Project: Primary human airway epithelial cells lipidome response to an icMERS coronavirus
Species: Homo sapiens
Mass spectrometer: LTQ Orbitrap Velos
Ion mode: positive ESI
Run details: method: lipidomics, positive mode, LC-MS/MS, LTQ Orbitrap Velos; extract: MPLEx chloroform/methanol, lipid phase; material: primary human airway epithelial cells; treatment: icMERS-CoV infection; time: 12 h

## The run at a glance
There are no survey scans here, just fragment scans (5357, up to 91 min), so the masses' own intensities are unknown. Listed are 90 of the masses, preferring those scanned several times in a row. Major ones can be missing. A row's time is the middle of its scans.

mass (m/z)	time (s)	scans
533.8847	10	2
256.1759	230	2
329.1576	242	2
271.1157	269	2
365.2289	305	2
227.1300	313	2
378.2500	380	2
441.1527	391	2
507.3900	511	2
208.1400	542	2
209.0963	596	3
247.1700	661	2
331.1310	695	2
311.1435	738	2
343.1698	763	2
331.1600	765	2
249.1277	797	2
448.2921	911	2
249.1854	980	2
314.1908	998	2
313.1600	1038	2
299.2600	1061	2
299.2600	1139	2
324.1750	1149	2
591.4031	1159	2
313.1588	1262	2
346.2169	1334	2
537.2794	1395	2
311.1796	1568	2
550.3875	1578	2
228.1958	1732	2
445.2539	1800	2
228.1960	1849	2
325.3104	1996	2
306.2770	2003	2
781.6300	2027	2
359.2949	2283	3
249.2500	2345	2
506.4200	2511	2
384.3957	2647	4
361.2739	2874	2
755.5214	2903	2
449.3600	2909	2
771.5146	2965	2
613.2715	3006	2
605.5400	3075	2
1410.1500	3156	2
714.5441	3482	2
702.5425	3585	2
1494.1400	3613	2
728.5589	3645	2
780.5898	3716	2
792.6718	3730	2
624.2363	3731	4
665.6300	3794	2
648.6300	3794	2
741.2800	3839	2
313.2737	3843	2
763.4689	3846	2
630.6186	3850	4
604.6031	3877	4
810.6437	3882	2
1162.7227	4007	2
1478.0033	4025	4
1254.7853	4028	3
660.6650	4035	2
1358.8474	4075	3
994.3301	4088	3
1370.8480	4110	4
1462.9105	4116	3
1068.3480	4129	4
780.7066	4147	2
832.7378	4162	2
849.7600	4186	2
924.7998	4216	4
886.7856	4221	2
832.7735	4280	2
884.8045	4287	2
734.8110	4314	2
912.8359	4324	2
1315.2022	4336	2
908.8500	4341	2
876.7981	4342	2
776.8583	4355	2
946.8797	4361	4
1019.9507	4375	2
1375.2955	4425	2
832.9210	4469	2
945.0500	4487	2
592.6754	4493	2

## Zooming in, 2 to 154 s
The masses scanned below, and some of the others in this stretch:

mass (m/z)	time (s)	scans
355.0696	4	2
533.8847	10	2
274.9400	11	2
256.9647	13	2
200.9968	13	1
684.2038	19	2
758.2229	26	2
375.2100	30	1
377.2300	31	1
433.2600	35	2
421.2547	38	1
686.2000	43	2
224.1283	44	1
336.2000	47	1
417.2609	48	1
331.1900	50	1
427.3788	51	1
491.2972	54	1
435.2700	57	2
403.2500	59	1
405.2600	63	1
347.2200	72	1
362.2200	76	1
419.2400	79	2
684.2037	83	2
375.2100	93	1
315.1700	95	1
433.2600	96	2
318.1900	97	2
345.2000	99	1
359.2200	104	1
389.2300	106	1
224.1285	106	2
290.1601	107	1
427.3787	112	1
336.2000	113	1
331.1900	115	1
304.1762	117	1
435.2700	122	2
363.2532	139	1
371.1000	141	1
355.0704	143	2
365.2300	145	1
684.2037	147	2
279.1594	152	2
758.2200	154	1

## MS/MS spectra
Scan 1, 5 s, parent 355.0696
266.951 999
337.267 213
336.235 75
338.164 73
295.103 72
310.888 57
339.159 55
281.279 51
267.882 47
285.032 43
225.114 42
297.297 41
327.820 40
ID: Likely siloxane background ion. A better scan would help confirm this. Confidence 0.93.

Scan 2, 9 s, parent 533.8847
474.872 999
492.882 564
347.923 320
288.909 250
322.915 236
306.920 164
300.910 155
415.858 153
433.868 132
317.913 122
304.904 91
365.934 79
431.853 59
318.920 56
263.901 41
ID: Likely inorganic or metal-containing ion. Confidence 0.80.

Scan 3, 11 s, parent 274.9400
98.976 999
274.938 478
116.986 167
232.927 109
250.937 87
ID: Likely inorganic or metal-containing ion. Confidence 0.80.

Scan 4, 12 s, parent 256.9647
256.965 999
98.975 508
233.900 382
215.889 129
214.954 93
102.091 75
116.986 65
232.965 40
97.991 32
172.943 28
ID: Likely inorganic or metal-containing ion. Confidence 0.80.

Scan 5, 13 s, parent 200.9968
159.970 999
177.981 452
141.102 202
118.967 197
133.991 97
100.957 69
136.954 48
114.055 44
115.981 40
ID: Likely inorganic or metal-containing ion. Confidence 0.80.

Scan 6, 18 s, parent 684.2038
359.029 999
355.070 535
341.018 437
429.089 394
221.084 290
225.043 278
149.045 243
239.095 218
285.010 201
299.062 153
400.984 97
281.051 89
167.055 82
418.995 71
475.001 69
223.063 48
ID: Likely siloxane background ion. Confidence 0.95.

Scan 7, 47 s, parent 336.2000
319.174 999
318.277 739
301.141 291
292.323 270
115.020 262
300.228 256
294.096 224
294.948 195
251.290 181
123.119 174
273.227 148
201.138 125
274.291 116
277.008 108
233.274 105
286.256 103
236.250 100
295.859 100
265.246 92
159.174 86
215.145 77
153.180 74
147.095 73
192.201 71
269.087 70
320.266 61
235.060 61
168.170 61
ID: Precursor loses NH3 to 319.174. Small ions: 159.174 C10H23O+.

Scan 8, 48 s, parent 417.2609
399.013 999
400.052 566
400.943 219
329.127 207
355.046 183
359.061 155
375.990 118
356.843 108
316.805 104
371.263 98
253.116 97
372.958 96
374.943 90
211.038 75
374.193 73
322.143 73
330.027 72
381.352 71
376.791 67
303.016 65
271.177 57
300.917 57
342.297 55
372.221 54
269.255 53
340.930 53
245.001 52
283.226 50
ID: Ion formula probably C23H38NaO5+. Some main peaks are unassigned, so the spectrum may be mixed.

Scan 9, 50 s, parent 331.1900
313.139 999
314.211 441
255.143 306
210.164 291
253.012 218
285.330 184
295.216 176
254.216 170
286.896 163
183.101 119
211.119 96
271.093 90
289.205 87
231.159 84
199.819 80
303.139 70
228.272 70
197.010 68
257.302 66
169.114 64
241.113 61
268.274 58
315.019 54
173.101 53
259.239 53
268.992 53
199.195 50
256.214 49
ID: Ion formula probably C20H27O4+. Some main peaks are unassigned, so the spectrum may be mixed.

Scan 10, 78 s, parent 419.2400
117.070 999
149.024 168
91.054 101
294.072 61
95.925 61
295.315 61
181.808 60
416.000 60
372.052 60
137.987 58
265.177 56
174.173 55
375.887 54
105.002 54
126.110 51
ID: Small ions: 117.070 C9H9+, 91.054 C7H7+.

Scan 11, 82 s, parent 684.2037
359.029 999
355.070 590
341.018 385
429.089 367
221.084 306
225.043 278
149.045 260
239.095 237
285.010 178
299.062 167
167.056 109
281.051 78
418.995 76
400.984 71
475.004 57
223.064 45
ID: Likely siloxane background ion. Confidence 0.95.

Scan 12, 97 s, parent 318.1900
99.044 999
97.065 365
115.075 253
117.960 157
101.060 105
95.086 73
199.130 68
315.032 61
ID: Likely formula C15H24O6 ([M+NH4]+, ion C15H28NO6+). Confidence 0.85.
Fragment ions: 95.086 C7H11+; 97.065 C6H9O+; 99.044 C5H7O2+; 101.060 C5H9O2+; 115.075 C6H11O2+

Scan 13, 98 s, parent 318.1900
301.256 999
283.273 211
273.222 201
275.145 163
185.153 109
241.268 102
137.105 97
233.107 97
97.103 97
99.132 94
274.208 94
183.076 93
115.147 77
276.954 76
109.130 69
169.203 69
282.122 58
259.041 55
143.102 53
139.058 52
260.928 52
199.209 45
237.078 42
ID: Ion formula C15H28NO6+; adduct and structure open. A better scan would help confirm this. Some main peaks are unassigned, so the spectrum may be mixed.

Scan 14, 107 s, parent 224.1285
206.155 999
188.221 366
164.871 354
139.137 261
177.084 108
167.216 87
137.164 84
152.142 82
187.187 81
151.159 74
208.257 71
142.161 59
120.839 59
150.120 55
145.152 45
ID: Ion formula C12H18NO3+; adduct and structure open. A better scan would help confirm this. Some main peaks are unassigned, so the spectrum may be mixed.

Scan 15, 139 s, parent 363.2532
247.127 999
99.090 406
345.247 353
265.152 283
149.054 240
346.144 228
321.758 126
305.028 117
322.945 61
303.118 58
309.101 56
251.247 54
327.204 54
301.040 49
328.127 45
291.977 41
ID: Ion formula probably C22H35O4+. Some main peaks are unassigned, so the spectrum may be mixed.

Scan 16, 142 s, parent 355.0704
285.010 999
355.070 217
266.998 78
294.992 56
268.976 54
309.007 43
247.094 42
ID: Likely siloxane background ion. Confidence 0.95.

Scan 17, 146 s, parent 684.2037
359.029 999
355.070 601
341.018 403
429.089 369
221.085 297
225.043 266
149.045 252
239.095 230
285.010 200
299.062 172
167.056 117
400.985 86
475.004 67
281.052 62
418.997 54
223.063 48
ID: Likely siloxane background ion. Confidence 0.95.

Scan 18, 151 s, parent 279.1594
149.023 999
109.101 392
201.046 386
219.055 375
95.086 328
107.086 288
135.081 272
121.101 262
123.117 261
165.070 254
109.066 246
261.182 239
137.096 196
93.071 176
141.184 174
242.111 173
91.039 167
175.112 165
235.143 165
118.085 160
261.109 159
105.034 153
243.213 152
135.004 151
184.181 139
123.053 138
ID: Likely formula C16H22O4 ([M+H]+, ion C16H23O4+). Confidence 0.73.
Chance of each structure for C16H22O4 [M+H]+: Octyl hydrogen phthalate, CCCCCCCCOC(=O)c1ccccc1C(=O)O (0.07); Diisobutyl phthalate, CC(C)COC(=O)c1ccccc1C(=O)OCC(C)C (0.05); none of these (0.88)
Fragment ions: 91.039 C3H7O3+; 95.086 C7H11+; 105.034 C7H5O+; 107.086 C8H11+; 109.066 C7H9O+; 109.101 C8H13+; 121.101 C9H13+; 123.117 C9H15+; 135.081 C9H11O+; 137.096 C9H13O+; 149.023 C8H5O3+; 165.070 C13H9+; 175.112 C12H15O+

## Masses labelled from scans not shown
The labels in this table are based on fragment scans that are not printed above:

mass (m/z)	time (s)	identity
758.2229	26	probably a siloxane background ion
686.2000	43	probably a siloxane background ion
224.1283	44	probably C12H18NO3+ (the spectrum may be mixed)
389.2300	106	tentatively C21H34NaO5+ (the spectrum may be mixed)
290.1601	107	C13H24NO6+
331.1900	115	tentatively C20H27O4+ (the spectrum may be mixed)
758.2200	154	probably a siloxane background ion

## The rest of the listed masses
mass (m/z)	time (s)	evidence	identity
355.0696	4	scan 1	probably a siloxane background ion
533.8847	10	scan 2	probably an inorganic or metal-containing ion
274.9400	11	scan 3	probably an inorganic or metal-containing ion
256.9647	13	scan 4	probably an inorganic or metal-containing ion
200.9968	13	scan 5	probably an inorganic or metal-containing ion
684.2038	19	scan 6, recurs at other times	probably a siloxane background ion (perhaps background, or a peak's tail)
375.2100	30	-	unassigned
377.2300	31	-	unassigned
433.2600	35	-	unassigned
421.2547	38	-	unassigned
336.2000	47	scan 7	unassigned
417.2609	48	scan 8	tentatively C23H38NaO5+ (the spectrum may be mixed)
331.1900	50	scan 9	tentatively C20H27O4+ (the spectrum may be mixed)
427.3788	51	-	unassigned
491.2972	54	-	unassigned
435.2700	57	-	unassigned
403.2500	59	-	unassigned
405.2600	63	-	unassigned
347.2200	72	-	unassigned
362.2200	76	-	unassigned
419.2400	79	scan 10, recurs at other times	unassigned (perhaps background, or a peak's tail)
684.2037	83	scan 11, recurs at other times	probably a siloxane background ion (perhaps background, or a peak's tail)
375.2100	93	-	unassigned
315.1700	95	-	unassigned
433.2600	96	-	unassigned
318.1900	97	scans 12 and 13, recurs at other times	probably C15H24O6 [M+NH4]+ (perhaps background, or a peak's tail)
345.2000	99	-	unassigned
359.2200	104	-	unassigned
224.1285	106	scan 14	probably C12H18NO3+ (the spectrum may be mixed)
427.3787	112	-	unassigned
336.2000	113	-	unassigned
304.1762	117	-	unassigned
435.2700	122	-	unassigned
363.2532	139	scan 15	tentatively C22H35O4+ (the spectrum may be mixed)
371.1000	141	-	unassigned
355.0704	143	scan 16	probably a siloxane background ion
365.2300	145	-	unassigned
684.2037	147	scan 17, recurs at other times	probably a siloxane background ion (perhaps background, or a peak's tail)
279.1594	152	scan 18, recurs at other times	probably C16H22O4 [M+H]+ (perhaps background, or a peak's tail)